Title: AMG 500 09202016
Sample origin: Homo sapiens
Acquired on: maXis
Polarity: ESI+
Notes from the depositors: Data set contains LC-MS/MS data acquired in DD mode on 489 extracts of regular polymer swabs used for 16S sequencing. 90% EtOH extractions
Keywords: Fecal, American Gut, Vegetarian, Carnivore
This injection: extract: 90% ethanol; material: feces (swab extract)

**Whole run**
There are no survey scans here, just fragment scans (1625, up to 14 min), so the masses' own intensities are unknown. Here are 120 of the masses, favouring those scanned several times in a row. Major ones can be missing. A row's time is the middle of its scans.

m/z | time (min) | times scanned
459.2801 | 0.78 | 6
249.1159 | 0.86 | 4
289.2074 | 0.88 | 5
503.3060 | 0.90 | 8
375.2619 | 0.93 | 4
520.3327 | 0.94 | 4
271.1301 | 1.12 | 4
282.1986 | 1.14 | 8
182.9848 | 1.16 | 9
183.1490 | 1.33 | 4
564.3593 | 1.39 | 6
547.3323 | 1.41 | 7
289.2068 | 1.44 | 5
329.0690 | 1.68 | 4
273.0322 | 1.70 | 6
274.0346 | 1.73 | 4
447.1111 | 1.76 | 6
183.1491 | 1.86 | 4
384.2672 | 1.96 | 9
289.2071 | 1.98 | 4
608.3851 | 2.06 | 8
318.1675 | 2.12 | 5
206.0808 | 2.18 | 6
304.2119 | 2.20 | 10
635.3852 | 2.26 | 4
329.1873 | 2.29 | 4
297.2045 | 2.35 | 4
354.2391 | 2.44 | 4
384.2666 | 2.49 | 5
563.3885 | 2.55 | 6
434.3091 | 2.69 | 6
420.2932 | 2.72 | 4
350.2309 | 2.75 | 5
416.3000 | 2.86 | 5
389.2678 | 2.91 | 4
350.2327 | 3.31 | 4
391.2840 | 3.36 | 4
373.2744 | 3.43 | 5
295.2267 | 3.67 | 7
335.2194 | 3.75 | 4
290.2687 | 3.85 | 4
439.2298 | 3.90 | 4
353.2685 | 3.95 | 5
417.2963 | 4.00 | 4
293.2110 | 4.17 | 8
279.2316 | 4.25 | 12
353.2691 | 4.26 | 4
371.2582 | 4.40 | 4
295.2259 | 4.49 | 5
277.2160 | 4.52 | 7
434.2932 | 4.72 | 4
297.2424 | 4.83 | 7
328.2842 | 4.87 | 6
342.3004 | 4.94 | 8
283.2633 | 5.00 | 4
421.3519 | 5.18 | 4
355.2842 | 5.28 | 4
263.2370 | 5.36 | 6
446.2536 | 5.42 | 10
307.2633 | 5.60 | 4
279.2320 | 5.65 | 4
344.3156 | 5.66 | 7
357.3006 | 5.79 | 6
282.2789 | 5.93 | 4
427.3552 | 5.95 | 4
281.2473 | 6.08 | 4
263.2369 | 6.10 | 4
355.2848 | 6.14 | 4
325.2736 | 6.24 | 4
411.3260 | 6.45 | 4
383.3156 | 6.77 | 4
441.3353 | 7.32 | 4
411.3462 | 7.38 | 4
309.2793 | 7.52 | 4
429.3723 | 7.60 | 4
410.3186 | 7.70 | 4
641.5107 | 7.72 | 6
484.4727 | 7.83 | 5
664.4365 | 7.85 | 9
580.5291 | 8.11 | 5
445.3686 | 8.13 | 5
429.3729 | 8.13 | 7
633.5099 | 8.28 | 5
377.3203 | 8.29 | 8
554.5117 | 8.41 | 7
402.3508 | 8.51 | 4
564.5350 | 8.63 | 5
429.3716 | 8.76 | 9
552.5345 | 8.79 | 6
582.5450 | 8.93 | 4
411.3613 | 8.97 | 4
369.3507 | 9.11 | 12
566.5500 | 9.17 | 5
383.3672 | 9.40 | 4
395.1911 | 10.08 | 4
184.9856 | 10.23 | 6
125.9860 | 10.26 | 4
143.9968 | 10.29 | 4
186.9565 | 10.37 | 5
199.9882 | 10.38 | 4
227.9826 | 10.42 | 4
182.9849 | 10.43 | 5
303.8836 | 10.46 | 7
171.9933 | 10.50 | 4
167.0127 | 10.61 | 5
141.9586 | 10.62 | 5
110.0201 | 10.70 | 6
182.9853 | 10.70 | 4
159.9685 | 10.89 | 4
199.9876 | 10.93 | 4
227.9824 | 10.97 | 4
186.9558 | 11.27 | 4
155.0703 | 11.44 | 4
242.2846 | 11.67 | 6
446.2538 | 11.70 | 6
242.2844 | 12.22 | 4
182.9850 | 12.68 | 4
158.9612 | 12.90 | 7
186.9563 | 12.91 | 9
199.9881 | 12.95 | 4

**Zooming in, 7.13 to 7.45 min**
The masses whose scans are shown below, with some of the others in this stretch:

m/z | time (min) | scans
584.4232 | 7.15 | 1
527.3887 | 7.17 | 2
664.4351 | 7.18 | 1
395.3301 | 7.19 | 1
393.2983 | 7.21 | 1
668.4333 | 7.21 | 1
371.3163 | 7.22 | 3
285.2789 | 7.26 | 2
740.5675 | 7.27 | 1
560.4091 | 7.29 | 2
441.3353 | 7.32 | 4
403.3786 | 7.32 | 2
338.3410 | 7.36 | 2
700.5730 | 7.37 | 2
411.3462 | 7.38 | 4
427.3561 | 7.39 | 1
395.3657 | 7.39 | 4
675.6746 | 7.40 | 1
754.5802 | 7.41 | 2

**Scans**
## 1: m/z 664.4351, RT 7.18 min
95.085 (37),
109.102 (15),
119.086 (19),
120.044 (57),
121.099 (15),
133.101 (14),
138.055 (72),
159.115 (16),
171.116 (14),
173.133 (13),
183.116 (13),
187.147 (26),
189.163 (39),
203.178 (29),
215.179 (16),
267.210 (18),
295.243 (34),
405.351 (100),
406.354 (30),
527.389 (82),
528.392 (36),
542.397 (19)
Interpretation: Tentatively Zucchini factor B, CC1(COC(=O)c2ccccc2)CCC2(C)CCC3(C)C4=CCC5C(C)(CCC(OC(=O)c6ccc(N)cc6)C5(C)C)C4=CCC3(C)C2C1 or a related isomer (C44H57NO4, [M+H]+).
Annotated peaks:
  95.085 = C7H11+
  109.102 = C8H13+
  119.086 = C9H11+
  120.044 = C7H6NO+
  133.101 = C10H13+
  138.055 = C7H8NO2+
  159.115 = C12H15+
  171.116 = C13H15+
  173.133 = C13H17+
  183.116 = C14H15+
  187.147 = C14H19+
  189.163 = C14H21+
  203.178 = C15H23+
  215.179 = C16H23+
  267.210 = C20H27+
  295.243 = C22H31+
  405.351 = C30H45+
  527.389 = C37H51O2+
  542.397 = C37H52NO2+
Possible structures (probability):
  Zucchini factor B, CC1(COC(=O)c2ccccc2)CCC2(C)CCC3(C)C4=CCC5C(C)(CCC(OC(=O)c6ccc(N)cc6)C5(C)C)C4=CCC3(C)C2C1 as [M+H]+, p=0.31
  7-Epizucchini factor A, CC1(COC(=O)c2ccccc2)CCC2(C)CCC3(C)C4=C(CCC3(C)C2C1)C1(C)CCC(OC(=O)c2ccc(N)cc2)C(C)(C)C1CC4O as [M+H-H2O]+, p=0.05
  none of these, p=0.64

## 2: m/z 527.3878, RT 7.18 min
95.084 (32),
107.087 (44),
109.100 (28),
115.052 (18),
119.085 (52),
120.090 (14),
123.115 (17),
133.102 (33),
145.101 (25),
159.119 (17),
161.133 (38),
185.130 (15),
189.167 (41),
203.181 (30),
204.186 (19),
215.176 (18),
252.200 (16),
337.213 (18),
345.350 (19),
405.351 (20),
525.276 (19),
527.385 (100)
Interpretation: By mass alone: 161.133 C12H17+, 145.101 C11H13+, 133.102 C10H13+, 119.085 C9H11+. No formula scored well. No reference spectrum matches.

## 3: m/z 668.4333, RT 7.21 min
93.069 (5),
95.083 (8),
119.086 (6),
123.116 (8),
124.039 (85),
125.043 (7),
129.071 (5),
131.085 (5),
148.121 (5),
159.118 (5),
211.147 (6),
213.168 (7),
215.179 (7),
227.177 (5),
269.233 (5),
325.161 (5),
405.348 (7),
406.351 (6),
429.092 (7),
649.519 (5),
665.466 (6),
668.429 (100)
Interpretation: By mass alone: 131.085 C10H11+, 119.086 C9H11+. No formula scored well. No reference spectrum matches.

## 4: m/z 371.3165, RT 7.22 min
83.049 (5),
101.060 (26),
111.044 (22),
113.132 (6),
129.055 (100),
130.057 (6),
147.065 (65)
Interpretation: Neutral formula C22H42O4 ([M+H]+); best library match Di(2-ethylhexyl) adipate, SMILES CCCCC(CC)COC(=O)CCCCC(=O)OCC(CC)CCCC. Belongs to Lipids and lipid-like molecules / Fatty Acyls.
Annotated peaks:
  101.060 = C5H9O2+
  111.044 = C6H7O2+
  129.055 = C6H9O3+
  147.065 = C6H11O4+

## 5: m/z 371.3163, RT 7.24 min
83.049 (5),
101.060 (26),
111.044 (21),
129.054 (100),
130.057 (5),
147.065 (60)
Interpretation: Level 2: Di(2-ethylhexyl) adipate | C22H42O4 | [M+H]+ | CCCCC(CC)COC(=O)CCCCC(=O)OCC(CC)CCCC.
Annotated peaks:
  101.060 = C5H9O2+
  111.044 = C6H7O2+
  129.054 = C6H9O3+
  147.065 = C6H11O4+

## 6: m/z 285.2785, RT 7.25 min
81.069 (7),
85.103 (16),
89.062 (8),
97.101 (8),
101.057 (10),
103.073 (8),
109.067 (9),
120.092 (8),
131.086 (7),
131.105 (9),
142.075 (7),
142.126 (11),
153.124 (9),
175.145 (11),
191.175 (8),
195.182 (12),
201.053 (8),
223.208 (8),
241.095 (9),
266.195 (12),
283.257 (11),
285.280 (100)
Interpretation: Likely formula C18H36O2 ([M+H]+, ion C18H37O2+).

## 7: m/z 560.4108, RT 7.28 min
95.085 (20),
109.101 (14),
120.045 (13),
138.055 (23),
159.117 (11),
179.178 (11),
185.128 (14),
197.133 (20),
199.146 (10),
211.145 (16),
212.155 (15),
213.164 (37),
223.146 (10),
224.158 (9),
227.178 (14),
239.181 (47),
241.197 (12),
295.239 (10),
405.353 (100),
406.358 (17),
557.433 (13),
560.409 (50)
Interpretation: By mass alone: 159.117 C12H15+, 138.055 C7H8NO2+, 109.101 C8H13+, 95.085 C7H11+. No formula scored well. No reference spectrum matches.

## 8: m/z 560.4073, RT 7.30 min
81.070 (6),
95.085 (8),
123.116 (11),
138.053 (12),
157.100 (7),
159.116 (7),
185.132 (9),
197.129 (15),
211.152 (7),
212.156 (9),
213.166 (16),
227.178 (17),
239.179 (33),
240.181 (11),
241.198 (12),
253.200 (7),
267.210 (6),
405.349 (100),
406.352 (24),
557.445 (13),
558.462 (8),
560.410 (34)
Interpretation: By mass alone: 157.100 C12H13+, 123.116 C9H15+, 95.085 C7H11+, 81.070 C6H9+. No formula scored well. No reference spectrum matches.

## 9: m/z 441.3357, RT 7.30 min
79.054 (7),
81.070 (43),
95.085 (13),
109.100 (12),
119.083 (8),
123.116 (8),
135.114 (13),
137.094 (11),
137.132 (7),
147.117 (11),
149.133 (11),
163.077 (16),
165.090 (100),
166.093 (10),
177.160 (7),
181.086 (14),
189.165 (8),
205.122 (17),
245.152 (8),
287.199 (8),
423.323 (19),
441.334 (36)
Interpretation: Composition C29H45O3+; not identified further. Class: Prenol lipids.
Annotated peaks:
  79.054 = C6H7+
  81.070 = C6H9+
  95.085 = C7H11+
  109.100 = C8H13+
  123.116 = C9H15+
  137.132 = C10H17+
  147.117 = C11H15+
  149.133 = C11H17+
  165.090 = C10H13O2+
  181.086 = C10H13O3+
  205.122 = C13H17O2+
  245.152 = C16H21O2+
  287.199 = C19H27O2+
  423.323 = C29H43O2+ (H2O lost)
  441.334 = precursor
Possible structures for C29H44O3 [M+H]+ (probability):
  Vatiquinone, CC(C)=CCCC(C)=CCCC(C)=CCCC(C)(O)CCC1=C(C)C(=O)C(C)=C(C)C1=O, p=0.47
  13'-hydroxy-alpha-tocotrienol, CC(=CCCC(C)=CCCC(C)=CCCC1(C)CCc2c(C)c(O)c(C)c(C)c2O1)CO, p=0.08
  CC(C)=CCCC(C)=CCCC(C)=CCCC1(C)CCc2c(CO)c(O)c(C)c(C)c2O1, p=0.05
  none of these, p=0.40

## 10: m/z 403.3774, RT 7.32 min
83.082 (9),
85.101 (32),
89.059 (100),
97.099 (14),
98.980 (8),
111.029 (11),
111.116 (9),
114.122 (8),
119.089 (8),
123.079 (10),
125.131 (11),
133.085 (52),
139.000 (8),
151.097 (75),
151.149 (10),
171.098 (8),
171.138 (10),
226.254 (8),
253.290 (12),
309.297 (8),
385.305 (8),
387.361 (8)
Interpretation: Tentatively 2-[2-(2-octadecoxyethoxy)ethoxy]ethanol, CCCCCCCCCCCCCCCCCCOCCOCCOCCO or a related isomer (C24H50O4, [M+H]+). Class: Organooxygen compounds.
Annotated peaks:
  85.101 = C6H13+
  111.116 = C8H15+
  123.079 = C8H11O+
  125.131 = C9H17+
  151.097 = C6H15O4+
  171.138 = C10H19O2+
  253.290 = C18H37+

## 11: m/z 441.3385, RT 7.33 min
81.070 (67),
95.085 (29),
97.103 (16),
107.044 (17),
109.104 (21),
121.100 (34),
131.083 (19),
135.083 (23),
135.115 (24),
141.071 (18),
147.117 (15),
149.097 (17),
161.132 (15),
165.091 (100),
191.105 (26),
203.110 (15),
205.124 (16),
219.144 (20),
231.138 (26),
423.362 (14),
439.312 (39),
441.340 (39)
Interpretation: Comes out with scan 10, and together they fit one molecule, C24H50O4, as [M+H]+ there and [M+K]+ here. Going by this scan only: Tentative composition C29H45O3+. This scan alone may not settle the call.
Annotated peaks:
  81.070 = C6H9+
  95.085 = C7H11+
  121.100 = C9H13+
  147.117 = C11H15+
  149.097 = C10H13O+
  161.132 = C12H17+
  165.091 = C10H13O2+
  191.105 = C12H15O2+
  231.138 = C15H19O2+
  441.340 = precursor
Possible structures for C29H44O3 [M+H]+ (probability):
  Vatiquinone, CC(C)=CCCC(C)=CCCC(C)=CCCC(C)(O)CCC1=C(C)C(=O)C(C)=C(C)C1=O, p=0.29
  none of these, p=0.71

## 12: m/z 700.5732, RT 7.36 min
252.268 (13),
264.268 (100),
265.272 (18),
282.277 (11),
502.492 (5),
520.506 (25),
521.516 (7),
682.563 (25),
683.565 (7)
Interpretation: Lipid: HexCer 18:1;O2/16:0 (C40H77NO8, [M+H]+).
Annotated peaks:
  252.268 = C17H34N+
  264.268 = C18H34N+
  282.277 = C18H36NO+
  520.506 = C34H66NO2+
  682.563 = C40H76NO7+ (H2O lost)

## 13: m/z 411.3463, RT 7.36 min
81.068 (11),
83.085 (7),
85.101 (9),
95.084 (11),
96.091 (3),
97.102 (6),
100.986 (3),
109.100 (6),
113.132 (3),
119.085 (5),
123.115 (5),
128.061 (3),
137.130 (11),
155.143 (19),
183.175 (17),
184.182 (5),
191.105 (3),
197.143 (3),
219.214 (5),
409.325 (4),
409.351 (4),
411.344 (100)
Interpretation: Tentative composition C25H47O4+.
Annotated peaks:
  83.085 = C6H11+
  85.101 = C6H13+
  97.102 = C7H13+
  100.986 = C3HO4+
  109.100 = C8H13+
  113.132 = C8H17+
  119.085 = C9H11+
  128.061 = C10H8+•
  155.143 = C10H19O+
  183.175 = C12H23O+
  191.105 = C12H15O2+
  411.344 = precursor

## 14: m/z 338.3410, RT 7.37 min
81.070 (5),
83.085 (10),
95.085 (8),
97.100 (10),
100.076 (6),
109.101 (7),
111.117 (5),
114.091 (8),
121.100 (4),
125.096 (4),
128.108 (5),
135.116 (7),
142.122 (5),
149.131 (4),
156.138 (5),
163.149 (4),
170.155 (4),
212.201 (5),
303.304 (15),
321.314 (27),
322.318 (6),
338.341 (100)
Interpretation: Lipid FA 22:1 amide (C22H43NO, [M+H]+), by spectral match.
Annotated peaks:
  81.070 = C6H9+
  83.085 = C6H11+
  95.085 = C7H11+
  97.100 = C7H13+
  100.076 = C5H10NO+
  109.101 = C8H13+
  111.117 = C8H15+
  114.091 = C6H12NO+
  125.096 = C8H13O+
  128.108 = C7H14NO+
  135.116 = C10H15+
  142.122 = C8H16NO+
  149.131 = C11H17+
  156.138 = C9H18NO+
  163.149 = C12H19+
  212.201 = C13H26NO+
  303.304 = C22H39+ (H2O + NH3 lost)
  321.314 = C22H41O+ (NH3 lost)
  338.341 = precursor

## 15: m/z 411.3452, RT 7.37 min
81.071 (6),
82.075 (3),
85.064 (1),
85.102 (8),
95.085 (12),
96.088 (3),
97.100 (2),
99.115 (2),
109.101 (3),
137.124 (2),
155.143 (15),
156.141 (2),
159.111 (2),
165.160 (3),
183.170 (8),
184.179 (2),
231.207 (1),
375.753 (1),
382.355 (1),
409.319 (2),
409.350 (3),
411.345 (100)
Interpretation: Tentative composition C25H47O4+.

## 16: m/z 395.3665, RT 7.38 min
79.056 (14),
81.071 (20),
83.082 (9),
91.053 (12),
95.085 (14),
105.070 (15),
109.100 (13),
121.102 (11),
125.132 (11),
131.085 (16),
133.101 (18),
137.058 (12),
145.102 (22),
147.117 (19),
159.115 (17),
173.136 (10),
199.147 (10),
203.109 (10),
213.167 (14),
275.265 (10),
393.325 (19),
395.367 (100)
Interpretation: Tentative composition C29H47+. Class: Steroids and steroid derivatives. This scan alone may not settle the call.
Annotated peaks:
  81.071 = C6H9+
  91.053 = C7H7+
  95.085 = C7H11+
  105.070 = C8H9+
  109.100 = C8H13+
  121.102 = C9H13+
  125.132 = C9H17+
  131.085 = C10H11+
  133.101 = C10H13+
  145.102 = C11H13+
  147.117 = C11H15+
  159.115 = C12H15+
  199.147 = C15H19+
  395.367 = precursor
Possible structures (probability):
  Ikshusterol, CCC(CCC(C)C1CCC2C3C(O)C=C4CC(O)CCC4(C)C3CCC12C)C(C)C as [M+H-2H2O]+, p=0.15
  Stigmast-4-ene-3,6-diol, CCC(CCC(C)C1CCC2C3CC(O)C4=CC(O)CCC4(C)C3CCC12C)C(C)C as [M+H-2H2O]+, p=0.04
  CCC(CCC(C)C1CCC2C3C=CC4=CC=CCC4(C)C3CCC12C)C(C)C as [M+H]+, p=0.03
  none of these, p=0.78

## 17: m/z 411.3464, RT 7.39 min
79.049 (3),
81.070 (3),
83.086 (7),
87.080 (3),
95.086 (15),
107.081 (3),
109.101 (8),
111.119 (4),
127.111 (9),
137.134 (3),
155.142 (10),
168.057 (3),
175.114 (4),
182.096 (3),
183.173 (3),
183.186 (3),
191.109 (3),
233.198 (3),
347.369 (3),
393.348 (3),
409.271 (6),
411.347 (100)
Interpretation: Tentative composition C25H47O4+.

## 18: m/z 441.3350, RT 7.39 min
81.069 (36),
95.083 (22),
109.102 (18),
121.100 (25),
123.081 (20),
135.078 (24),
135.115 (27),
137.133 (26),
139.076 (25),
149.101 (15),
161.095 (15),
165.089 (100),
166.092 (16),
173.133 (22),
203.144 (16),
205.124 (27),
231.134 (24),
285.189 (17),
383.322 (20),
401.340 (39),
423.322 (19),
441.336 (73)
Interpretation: Comes out with scan 10, and the two masses fit one molecule, C24H50O4, as [M+H]+ there and [M+K]+ here. Without that clue: Tentative composition C29H45O3+. This scan alone may not settle the call.

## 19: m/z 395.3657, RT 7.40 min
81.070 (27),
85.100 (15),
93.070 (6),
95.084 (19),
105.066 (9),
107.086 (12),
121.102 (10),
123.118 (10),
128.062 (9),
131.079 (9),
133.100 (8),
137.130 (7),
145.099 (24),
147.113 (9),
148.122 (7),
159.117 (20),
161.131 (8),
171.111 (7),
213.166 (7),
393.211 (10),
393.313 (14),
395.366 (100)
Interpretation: Tentative composition C29H47+. This scan alone may not settle the call.

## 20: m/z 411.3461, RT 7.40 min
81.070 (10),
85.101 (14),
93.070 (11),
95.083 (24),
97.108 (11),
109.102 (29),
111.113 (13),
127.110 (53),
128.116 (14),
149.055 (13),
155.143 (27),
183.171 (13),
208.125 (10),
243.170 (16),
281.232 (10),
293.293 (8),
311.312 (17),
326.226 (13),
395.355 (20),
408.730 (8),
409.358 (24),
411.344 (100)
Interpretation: Tentative composition C25H47O4+. This scan alone may not settle the call.

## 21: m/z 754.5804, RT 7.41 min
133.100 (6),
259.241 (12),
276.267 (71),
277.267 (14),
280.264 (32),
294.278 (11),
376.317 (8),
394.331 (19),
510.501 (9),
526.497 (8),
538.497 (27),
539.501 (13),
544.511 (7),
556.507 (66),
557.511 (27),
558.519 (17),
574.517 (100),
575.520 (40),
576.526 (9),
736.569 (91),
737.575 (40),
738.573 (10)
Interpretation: Likely formula C43H79NO9 ([M+H]+, ion C43H80NO9+).
Annotated peaks:
  133.100 = C10H13+
  259.241 = C19H31+
  276.267 = C19H34N+
  280.264 = C18H34NO+
  294.278 = C19H36NO+
  394.331 = C24H44NO3+
  510.501 = C36H64N+
  526.497 = C36H64NO+
  544.511 = C36H66NO2+
  556.507 = C37H66NO2+
  574.517 = C37H68NO3+
  736.569 = C43H78NO8+ (H2O lost)

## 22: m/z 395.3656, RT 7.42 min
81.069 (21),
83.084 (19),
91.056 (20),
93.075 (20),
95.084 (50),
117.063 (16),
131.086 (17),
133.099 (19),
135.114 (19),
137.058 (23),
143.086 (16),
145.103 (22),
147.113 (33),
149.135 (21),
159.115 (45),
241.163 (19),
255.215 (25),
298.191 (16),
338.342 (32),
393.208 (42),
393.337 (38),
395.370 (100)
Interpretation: By mass alone: 143.086 C11H11+, 131.086 C10H11+. No formula scored well. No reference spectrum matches.

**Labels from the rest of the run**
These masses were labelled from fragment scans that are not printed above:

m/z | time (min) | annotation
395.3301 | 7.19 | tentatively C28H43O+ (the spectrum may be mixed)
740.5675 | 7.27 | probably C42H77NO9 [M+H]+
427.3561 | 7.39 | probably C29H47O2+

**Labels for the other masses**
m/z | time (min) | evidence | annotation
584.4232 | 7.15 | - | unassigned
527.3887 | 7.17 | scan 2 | unassigned
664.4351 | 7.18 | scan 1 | tentatively Zucchini factor B or an isomer, C44H57NO4 [M+H]+
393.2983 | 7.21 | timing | probably [M+Na]+ of the molecule that gives 371.3163 (putatively Di(2-ethylhexyl) adipate), usually a lab contaminant
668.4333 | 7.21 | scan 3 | unassigned
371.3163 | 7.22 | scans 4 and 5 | putatively Di(2-ethylhexyl) adipate, C22H42O4 [M+H]+, usually a lab contaminant
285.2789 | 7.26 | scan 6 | probably C18H36O2 [M+H]+
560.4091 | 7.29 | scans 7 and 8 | unassigned
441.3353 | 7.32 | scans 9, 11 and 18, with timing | C29H45O3+, though it may just be [M+K]+ of the molecule that gives 403.3786 (tentatively 2-[2-(2-octadecoxyethoxy)ethoxy]ethanol or an isomer), usually a lab contaminant
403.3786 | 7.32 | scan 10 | tentatively 2-[2-(2-octadecoxyethoxy)ethoxy]ethanol or an isomer, C24H50O4 [M+H]+, usually a lab contaminant
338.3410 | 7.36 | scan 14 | putatively FA 22:1 amide, C22H43NO [M+H]+, usually a lab contaminant
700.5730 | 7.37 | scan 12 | HexCer 18:1;O2/16:0, C40H77NO8 [M+H]+
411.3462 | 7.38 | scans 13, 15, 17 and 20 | tentatively C25H47O4+
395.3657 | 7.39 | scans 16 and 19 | tentatively C29H47+
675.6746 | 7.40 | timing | probably [2M+H]+ of the molecule that gives 338.3410 (putatively FA 22:1 amide), usually a lab contaminant
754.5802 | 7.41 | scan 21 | probably C43H79NO9 [M+H]+

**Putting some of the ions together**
- At 7.22 min, 2 masses probably come from one molecule, putatively Di(2-ethylhexyl) adipate (C22H42O4), usually a lab contaminant: 371.3163 [M+H]+ and 393.2983 [M+Na]+.
- At 7.36 min, 2 masses probably come from one molecule, putatively FA 22:1 amide (C22H43NO), usually a lab contaminant: 338.3410 [M+H]+ and 675.6746 [2M+H]+.